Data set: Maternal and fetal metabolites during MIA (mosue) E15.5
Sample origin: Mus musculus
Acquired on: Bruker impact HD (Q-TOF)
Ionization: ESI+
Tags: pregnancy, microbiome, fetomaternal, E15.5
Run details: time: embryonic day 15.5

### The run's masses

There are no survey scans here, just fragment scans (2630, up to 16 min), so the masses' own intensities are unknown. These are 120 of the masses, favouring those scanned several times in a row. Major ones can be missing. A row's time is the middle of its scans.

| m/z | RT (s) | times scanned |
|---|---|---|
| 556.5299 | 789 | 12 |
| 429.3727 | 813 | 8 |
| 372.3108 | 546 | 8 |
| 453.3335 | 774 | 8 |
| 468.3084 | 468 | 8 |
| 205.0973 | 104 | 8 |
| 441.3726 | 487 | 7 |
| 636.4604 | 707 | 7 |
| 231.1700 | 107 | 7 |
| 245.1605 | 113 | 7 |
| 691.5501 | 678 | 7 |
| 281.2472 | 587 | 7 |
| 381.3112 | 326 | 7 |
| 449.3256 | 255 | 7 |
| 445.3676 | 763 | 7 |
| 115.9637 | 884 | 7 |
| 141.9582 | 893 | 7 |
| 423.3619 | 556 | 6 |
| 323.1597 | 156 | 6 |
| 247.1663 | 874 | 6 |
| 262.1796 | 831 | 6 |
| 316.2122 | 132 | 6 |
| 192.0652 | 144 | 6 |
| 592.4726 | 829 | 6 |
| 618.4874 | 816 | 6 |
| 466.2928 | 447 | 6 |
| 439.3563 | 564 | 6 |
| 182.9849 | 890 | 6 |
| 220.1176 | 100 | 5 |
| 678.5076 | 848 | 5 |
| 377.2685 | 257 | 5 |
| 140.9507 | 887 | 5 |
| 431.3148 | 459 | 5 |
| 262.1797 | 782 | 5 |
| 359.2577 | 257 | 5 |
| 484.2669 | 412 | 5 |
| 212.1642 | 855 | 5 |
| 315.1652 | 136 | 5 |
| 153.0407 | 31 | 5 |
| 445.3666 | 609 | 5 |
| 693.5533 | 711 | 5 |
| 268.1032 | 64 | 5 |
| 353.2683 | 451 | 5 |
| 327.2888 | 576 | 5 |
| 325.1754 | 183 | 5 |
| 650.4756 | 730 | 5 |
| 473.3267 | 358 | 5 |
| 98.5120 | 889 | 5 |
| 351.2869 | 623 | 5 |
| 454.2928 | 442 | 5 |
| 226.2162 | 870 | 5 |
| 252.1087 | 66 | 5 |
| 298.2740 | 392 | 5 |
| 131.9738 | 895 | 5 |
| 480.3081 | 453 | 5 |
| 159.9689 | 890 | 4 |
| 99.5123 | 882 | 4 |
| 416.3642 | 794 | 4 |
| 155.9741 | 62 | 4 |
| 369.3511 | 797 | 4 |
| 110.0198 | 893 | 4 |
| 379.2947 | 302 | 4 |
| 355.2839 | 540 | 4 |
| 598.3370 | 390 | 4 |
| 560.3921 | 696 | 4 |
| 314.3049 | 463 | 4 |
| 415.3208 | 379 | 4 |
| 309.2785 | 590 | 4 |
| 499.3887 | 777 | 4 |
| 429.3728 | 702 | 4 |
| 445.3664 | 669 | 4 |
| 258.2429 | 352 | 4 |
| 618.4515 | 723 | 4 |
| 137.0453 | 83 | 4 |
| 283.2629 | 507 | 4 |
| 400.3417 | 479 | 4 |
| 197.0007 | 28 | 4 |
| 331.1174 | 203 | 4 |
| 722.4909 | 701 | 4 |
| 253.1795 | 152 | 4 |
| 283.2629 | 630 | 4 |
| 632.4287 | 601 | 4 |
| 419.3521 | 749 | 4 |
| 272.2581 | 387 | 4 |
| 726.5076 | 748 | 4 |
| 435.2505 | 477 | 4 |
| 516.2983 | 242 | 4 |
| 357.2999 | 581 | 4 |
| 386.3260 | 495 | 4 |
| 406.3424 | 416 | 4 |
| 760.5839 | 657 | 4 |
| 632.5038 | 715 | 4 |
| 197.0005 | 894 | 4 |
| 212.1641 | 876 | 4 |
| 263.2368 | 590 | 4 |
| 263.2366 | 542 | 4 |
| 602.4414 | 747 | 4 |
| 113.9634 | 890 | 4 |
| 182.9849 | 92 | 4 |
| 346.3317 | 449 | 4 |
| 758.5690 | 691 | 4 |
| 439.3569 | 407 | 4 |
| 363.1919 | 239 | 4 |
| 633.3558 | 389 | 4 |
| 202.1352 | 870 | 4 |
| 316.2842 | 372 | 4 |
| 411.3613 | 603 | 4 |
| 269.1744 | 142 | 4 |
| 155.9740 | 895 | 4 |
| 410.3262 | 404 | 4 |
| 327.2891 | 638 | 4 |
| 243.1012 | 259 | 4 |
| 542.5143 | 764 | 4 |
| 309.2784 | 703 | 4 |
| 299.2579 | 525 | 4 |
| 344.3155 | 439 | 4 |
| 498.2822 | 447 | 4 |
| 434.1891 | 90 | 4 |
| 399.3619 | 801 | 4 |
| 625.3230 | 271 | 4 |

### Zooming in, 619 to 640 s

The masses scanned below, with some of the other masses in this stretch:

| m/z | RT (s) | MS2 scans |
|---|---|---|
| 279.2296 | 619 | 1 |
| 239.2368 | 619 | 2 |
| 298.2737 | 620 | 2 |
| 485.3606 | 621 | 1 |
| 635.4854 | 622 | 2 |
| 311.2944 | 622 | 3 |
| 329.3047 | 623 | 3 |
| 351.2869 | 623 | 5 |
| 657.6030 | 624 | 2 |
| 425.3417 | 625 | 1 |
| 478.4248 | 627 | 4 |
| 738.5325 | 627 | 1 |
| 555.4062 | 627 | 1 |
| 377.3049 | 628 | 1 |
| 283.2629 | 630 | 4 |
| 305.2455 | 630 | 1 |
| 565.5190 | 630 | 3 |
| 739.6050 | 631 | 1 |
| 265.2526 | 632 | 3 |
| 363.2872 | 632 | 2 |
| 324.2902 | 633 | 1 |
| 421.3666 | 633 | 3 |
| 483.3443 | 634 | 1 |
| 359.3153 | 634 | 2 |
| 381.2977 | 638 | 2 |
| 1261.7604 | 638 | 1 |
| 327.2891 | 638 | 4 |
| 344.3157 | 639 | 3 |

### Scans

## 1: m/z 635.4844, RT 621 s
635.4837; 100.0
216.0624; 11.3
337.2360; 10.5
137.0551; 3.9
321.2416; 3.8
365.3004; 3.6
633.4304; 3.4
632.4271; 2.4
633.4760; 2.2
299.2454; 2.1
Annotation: Unassigned.

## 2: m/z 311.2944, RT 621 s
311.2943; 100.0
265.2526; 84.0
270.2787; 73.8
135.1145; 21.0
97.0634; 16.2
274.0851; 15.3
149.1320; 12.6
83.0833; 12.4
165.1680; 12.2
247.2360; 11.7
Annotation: Likely the lipid FA 18:1 ethyl ester (C20H38O2, [M+H]+).

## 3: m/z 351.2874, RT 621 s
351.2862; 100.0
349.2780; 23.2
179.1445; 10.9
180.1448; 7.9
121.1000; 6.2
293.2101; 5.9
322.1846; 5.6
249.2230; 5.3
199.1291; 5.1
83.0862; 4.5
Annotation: Composition C20H40NaO3+; not identified further. Another ion of the same compound would help confirm this.

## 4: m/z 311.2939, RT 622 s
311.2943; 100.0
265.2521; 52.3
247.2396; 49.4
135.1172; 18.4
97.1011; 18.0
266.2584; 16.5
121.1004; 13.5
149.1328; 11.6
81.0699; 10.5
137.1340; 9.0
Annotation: Ion C20H39O2+, likely [M+H]+ of C20H38O2; structure open. Estimated probability 0.96.
Annotated peaks: m/z 311.2943 C20H39O2+ (precursor) | m/z 265.2521 C18H33O+ (C2H6O lost) | m/z 149.1328 C11H17+ | m/z 135.1172 C10H15+ | m/z 121.1004 C9H13+ | m/z 97.1011 C7H13+ | m/z 81.0699 C6H9+

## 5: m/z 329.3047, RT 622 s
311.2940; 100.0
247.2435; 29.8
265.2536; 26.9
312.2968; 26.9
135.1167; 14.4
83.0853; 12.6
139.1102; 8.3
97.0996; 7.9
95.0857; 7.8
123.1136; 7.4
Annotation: Best ion formula, uncertain: C20H41O3+. Another ion of the same compound would help confirm this. Estimated probability 0.89.
Annotated peaks: m/z 311.2940 C20H39O2+ (H2O lost) | m/z 135.1167 C10H15+ | m/z 95.0857 C7H11+ | m/z 83.0853 C6H11+

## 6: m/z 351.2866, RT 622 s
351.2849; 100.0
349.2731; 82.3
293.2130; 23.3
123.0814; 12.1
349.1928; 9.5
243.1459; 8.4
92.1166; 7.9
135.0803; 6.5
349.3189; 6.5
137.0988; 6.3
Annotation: Composition C20H40NaO3+; not identified further. Another ion of the same compound would help confirm this.

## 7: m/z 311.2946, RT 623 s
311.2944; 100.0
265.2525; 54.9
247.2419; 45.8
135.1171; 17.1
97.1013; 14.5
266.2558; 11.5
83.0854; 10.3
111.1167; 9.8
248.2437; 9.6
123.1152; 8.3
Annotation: Composition C20H39O2+; not identified further. Estimated probability 1.00. Likely class: Fatty Acyls.
Annotated peaks: m/z 311.2944 C20H39O2+ (precursor) | m/z 265.2525 C18H33O+ (C2H6O lost) | m/z 247.2419 C18H31+ | m/z 135.1171 C10H15+ | m/z 111.1167 C8H15+ | m/z 97.1013 C7H13+ | m/z 83.0854 C6H11+

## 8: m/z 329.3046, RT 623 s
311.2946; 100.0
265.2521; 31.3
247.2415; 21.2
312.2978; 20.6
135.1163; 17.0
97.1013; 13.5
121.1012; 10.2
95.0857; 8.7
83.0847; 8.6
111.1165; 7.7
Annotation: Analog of Methyl 12-hydroxyoctadecanoate (CCCCCCC(O)CCCCCCCCCCC(=O)OC); mass difference +14.0157, +CH2. (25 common, 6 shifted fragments) Ion C20H41O3+, neutral C20H40O3. Suggests one more CH2 (methylated form or homolog). The scaffold is a hypothesis.
Annotated peaks: m/z 311.2946 C20H39O2+ (H2O lost) | m/z 265.2521 C18H33O+ | m/z 247.2415 C18H31+ | m/z 135.1163 C10H15+ | m/z 121.1012 C9H13+ | m/z 111.1165 C8H15+ | m/z 97.1013 C7H13+ | m/z 95.0857 C7H11+ | m/z 83.0847 C6H11+

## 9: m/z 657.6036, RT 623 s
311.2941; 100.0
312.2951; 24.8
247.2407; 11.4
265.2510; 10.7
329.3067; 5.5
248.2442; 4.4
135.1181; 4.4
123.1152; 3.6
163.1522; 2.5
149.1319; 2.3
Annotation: Candidate ion formulas, none certain: C40H81O6+, score 0.49.

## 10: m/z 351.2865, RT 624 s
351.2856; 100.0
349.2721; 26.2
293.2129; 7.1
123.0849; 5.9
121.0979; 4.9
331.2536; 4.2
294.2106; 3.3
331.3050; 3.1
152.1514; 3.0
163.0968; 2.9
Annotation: Composition C20H40NaO3+; not identified further. Another ion of the same compound would help confirm this.

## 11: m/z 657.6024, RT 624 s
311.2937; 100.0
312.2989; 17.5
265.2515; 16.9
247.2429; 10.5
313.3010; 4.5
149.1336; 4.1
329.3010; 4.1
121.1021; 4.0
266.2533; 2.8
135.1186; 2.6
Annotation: Composition C40H81O6+; not identified further. Another ion of the same compound would help confirm this. Estimated probability 0.92.
Annotated peaks: m/z 311.2937 C20H39O2+ | m/z 265.2515 C18H33O+

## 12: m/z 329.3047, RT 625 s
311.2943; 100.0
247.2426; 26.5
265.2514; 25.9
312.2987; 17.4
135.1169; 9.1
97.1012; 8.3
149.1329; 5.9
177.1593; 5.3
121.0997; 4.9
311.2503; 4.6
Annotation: Ion C20H41O3+, likely [M+H]+ of C20H40O3; structure open. Estimated probability 0.98. Likely class: Fatty Acyls.
Ranked candidates for C20H40O3 [M+H]+: ethyl 12-hydroxyoctadecanoate, CCCCCCC(O)CCCCCCCCCCC(=O)OCC, p=9% | ethyl 10-hydroxyoctadecanoate, CCCCCCCCC(O)CCCCCCCCC(=O)OCC, p=7% | ethyl 9-hydroxyoctadecanoate, CCCCCCCCCC(O)CCCCCCCC(=O)OCC, p=6% | other, p=78%
Annotated peaks: m/z 311.2943 C20H39O2+ (H2O lost) | m/z 265.2514 C18H33O+ | m/z 247.2426 C18H31+ | m/z 149.1329 C11H17+ | m/z 135.1169 C10H15+ | m/z 97.1012 C7H13+

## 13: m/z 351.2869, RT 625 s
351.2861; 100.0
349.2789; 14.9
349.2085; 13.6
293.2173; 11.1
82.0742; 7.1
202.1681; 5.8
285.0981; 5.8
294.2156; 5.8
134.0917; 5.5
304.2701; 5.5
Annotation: Elutes with scan 12, and the two masses fit one molecule, C20H40O3, as [M+H]+ there and [M+Na]+ here. That would make the ion C20H40NaO3+.

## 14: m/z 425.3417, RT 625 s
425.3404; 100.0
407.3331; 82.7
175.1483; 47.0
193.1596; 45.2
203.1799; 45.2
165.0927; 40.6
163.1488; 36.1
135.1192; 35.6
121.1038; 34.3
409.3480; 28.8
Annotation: Best ion formula, uncertain: C29H45O2+.

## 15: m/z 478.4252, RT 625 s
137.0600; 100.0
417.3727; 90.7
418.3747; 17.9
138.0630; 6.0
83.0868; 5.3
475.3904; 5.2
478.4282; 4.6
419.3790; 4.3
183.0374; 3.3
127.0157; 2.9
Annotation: Candidate ion formulas, none certain: C30H56NO3+, score 0.55. Top candidate: [M+H]+ of C30H55NO3. Assuming C30H56NO3+: fragments: 417.3727 C28H49O2+, 137.0600 C8H9O2+.

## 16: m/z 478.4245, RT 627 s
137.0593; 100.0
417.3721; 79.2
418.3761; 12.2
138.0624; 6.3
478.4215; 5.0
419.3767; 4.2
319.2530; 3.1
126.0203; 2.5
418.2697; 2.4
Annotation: Candidate ion formulas, none certain: C30H56NO3+, score 0.81. Top candidate: [M+H]+ of C30H55NO3. Assuming C30H56NO3+: fragments: 417.3721 C28H49O2+, 137.0593 C8H9O2+.

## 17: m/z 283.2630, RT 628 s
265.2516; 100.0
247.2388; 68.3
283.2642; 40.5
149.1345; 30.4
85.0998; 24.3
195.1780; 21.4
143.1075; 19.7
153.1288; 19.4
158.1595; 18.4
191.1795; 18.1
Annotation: Composition C18H35O2+; not identified further.

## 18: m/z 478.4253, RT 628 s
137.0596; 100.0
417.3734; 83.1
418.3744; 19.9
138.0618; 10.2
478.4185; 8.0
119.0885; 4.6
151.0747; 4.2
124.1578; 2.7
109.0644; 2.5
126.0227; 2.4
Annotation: Candidate ion formulas, none certain: C30H56NO3+, score 0.73. Top candidate: [M+H]+ of C30H55NO3. Assuming C30H56NO3+: peaks explained: 417.3734 C28H49O2+, 151.0747 C9H11O2+, 137.0596 C8H9O2+.

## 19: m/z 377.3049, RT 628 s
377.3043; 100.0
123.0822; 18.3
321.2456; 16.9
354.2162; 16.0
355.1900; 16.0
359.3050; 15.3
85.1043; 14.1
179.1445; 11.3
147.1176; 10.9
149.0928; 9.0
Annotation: Best ion formula, uncertain: C24H41O3+. This spectrum alone may not be enough to confirm it.

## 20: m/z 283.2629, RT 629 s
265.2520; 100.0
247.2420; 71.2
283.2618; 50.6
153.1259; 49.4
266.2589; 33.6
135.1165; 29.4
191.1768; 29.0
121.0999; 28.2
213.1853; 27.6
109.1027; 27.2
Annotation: Composition C18H35O2+; not identified further.

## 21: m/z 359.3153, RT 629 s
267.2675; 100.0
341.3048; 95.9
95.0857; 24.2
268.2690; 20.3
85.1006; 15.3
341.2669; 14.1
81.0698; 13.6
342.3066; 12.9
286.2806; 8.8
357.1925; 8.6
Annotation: Likely the lipid MG 18:0 (C21H42O4, [M+H]+). Estimated probability 0.79.
Annotated peaks: m/z 341.3048 C21H41O3+ (H2O lost) | m/z 267.2675 C18H35O+ (C3H8O3 lost) | m/z 95.0857 C7H11+ | m/z 85.1006 C6H13+ | m/z 81.0698 C6H9+

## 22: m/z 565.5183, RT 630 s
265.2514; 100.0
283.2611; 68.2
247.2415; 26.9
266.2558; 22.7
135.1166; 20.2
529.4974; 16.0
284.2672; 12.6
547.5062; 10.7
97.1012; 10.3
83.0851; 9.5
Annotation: Composition C36H69O4+; not identified further. Estimated probability 1.00.
Annotated peaks: m/z 547.5062 C36H67O3+ (H2O lost) | m/z 529.4974 C36H65O2+ (2 H2O lost) | m/z 265.2514 C18H33O+ | m/z 247.2415 C18H31+ | m/z 135.1166 C10H15+ | m/z 97.1012 C7H13+ | m/z 83.0851 C6H11+

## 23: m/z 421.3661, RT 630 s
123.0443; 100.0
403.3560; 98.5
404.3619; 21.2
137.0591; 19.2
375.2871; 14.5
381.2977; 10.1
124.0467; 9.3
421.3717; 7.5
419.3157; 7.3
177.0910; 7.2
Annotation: Ion C27H49O3+, likely [M+H]+ of C27H48O3; structure open. Estimated probability 0.92.
Annotated peaks: m/z 421.3717 C27H49O3+ (precursor) | m/z 403.3560 C27H47O2+ (H2O lost) | m/z 177.0910 C11H13O2+ | m/z 137.0591 C8H9O2+ | m/z 123.0443 C7H7O2+

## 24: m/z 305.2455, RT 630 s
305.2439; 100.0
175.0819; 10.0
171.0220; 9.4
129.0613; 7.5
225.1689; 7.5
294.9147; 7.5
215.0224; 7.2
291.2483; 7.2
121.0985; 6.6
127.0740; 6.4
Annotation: Composition C18H34NaO2+; not identified further. Another ion of the same compound would help confirm this.

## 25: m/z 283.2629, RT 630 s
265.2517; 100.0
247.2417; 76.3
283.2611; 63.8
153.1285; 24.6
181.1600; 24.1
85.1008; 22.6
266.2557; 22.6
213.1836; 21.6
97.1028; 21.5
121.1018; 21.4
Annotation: Ion C18H35O2+, likely [M+H]+ of C18H34O2; structure open. A better scan would help confirm this. Estimated probability 0.74.
Annotated peaks: m/z 283.2611 C18H35O2+ (precursor) | m/z 265.2517 C18H33O+ (H2O lost) | m/z 247.2417 C18H31+ (2 H2O lost) | m/z 213.1836 C13H25O2+ (C5H10 lost) | m/z 121.1018 C9H13+ | m/z 85.1008 C6H13+ (C12H22O2 lost)

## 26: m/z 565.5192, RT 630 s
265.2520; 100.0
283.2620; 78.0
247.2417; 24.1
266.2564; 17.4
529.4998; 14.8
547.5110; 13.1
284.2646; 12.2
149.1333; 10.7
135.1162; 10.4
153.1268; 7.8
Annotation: Elutes with scan 25, and the two masses fit one molecule, C18H34O2, as [M+H]+ there and [2M+H]+ here. The ion is then C36H69O4+.
Annotated peaks: m/z 283.2620 C18H35O2+ | m/z 265.2520 C18H33O+ | m/z 247.2417 C18H31+ | m/z 153.1268 C10H17O+ | m/z 135.1162 C10H15+

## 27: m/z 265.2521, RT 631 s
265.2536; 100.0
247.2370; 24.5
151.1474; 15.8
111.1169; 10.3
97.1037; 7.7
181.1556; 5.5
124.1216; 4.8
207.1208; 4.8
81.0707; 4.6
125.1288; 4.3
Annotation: Appears at about the same time as scan 25, and the two masses fit one molecule, C18H34O2, as [M+H]+ there and [M+H-H2O]+ here. So this ion is probably C18H33O+.

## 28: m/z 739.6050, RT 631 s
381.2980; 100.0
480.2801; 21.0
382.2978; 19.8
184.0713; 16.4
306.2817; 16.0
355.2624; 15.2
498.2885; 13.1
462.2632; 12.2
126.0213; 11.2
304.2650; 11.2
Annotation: Appears at about the same time as scan 21, and together they fit one molecule, C21H42O4, as [M+H]+ there and [2M+Na]+ here. Likely the lipid MG 18:0 (C21H42O4, [2M+Na]+). Another ion of the same compound would help confirm this. Estimated probability 0.73.
Annotated peaks: m/z 355.2624 C24H35O2+

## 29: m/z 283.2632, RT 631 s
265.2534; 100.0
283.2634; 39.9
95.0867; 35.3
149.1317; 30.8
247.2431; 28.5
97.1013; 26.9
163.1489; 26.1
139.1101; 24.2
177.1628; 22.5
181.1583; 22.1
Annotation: Ion C18H35O2+, likely [M+H]+ of C18H34O2; structure open.

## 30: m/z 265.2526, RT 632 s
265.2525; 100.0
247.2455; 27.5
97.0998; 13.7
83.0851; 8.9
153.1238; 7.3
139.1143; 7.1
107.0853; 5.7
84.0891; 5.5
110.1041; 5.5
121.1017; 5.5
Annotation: Elutes with scan 25, and the two masses fit one molecule, C18H34O2, as [M+H]+ there and [M+H-H2O]+ here. So this ion is probably C18H33O+.

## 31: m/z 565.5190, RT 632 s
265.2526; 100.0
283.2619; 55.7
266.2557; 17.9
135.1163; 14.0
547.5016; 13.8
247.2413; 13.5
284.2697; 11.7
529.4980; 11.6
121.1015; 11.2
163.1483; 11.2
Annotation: Elutes with scan 25, and together they fit one molecule, C18H34O2, as [M+H]+ there and [2M+H]+ here. That would make the ion C36H69O4+.
Annotated peaks: m/z 529.4980 C36H65O2+ (2 H2O lost) | m/z 283.2619 C18H35O2+ | m/z 265.2526 C18H33O+ | m/z 247.2413 C18H31+ | m/z 163.1483 C12H19+ | m/z 135.1163 C10H15+ | m/z 121.1015 C9H13+

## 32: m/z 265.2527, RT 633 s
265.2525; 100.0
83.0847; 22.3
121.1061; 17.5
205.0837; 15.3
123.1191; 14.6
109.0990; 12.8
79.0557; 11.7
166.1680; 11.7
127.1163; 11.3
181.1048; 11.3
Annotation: Appears at about the same time as scan 25, and the two masses fit one molecule, C18H34O2, as [M+H]+ there and [M+H-H2O]+ here. The ion is then C18H33O+.

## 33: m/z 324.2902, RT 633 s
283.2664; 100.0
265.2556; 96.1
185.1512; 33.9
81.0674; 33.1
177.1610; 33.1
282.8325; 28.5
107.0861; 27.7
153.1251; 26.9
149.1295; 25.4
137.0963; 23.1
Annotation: Small ions: 137.0963 C9H13O+.

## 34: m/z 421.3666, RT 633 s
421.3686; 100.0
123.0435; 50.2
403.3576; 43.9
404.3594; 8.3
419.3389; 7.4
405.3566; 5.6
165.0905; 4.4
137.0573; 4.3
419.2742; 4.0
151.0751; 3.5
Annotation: Ion C27H49O3+, likely [M+H]+ of C27H48O3; structure open. Estimated probability 0.82.
Annotated peaks: m/z 421.3686 C27H49O3+ (precursor) | m/z 403.3576 C27H47O2+ (H2O lost) | m/z 165.0905 C10H13O2+ | m/z 151.0751 C9H11O2+ | m/z 123.0435 C7H7O2+

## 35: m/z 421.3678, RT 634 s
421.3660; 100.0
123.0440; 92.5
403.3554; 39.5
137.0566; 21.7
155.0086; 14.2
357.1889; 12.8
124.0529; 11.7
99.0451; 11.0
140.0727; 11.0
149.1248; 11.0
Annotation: Ion C27H49O3+, likely [M+H]+ of C27H48O3; structure open.

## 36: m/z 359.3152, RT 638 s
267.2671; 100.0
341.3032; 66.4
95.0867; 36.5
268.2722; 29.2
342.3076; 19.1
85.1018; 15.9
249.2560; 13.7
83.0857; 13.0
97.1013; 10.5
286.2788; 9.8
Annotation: Likely the lipid MG 18:0 (C21H42O4, [M+H]+). A better scan would help confirm this. Estimated probability 0.73.
Annotated peaks: m/z 341.3032 C21H41O3+ (H2O lost) | m/z 267.2671 C18H35O+ (C3H8O3 lost) | m/z 97.1013 C7H13+ | m/z 85.1018 C6H13+ | m/z 83.0857 C6H11+

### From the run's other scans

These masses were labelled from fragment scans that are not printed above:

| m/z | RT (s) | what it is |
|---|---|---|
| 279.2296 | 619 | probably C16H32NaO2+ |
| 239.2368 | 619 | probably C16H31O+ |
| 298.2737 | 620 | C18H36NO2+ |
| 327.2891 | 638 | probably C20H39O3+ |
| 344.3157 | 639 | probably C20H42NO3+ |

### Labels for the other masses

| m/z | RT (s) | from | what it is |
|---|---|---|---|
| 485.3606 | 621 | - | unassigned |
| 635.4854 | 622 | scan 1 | unassigned |
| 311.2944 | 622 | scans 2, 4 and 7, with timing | likely FA 18:1 ethyl ester, C20H38O2 [M+H]+, though it may just be [M+H-H2O]+ of the molecule that gives 329.3047 (C20H40O3) |
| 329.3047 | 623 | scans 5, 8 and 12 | probably C20H40O3 [M+H]+ |
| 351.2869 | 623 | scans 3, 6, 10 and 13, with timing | probably [M+Na]+ of the molecule that gives 329.3047 (C20H40O3) |
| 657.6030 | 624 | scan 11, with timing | probably [2M+H]+ of the molecule that gives 329.3047 (C20H40O3) |
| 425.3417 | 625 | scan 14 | tentatively C29H45O2+ |
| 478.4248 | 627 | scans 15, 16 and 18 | unassigned |
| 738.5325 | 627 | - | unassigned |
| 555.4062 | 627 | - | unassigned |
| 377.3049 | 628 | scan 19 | tentatively C24H41O3+ |
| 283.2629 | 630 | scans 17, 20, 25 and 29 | probably C18H34O2 [M+H]+ |
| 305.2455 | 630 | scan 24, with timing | probably [M+Na]+ of the molecule that gives 283.2629 (C18H34O2) |
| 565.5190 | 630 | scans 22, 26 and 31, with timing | probably [2M+H]+ of the molecule that gives 283.2629 (C18H34O2) |
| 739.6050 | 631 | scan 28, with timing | probably [2M+Na]+ of the molecule that gives 359.3153 (likely MG 18:0) |
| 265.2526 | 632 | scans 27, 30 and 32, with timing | probably [M+H-H2O]+ of the molecule that gives 283.2629 (C18H34O2) |
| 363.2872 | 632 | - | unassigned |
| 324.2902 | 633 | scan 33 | unassigned |
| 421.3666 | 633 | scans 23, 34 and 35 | probably C27H48O3 [M+H]+ |
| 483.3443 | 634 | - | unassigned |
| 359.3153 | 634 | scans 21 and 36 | likely MG 18:0, C21H42O4 [M+H]+ |
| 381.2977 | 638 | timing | probably [M+Na]+ of the molecule that gives 359.3153 (likely MG 18:0) |
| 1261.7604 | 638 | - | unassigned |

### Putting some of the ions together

- At 623 s, 3 masses probably come from one molecule, C20H40O3: 329.3047 [M+H]+, 351.2869 [M+Na]+ and 657.6030 [2M+H]+.
- At 630 s, 4 masses probably come from one molecule, C18H34O2: 283.2629 [M+H]+, 305.2455 [M+Na]+, 265.2526 [M+H-H2O]+ and 565.5190 [2M+H]+.
- At 634 s, 3 masses probably come from one molecule, likely MG 18:0 (C21H42O4): 359.3153 [M+H]+, 381.2977 [M+Na]+ and 739.6050 [2M+Na]+.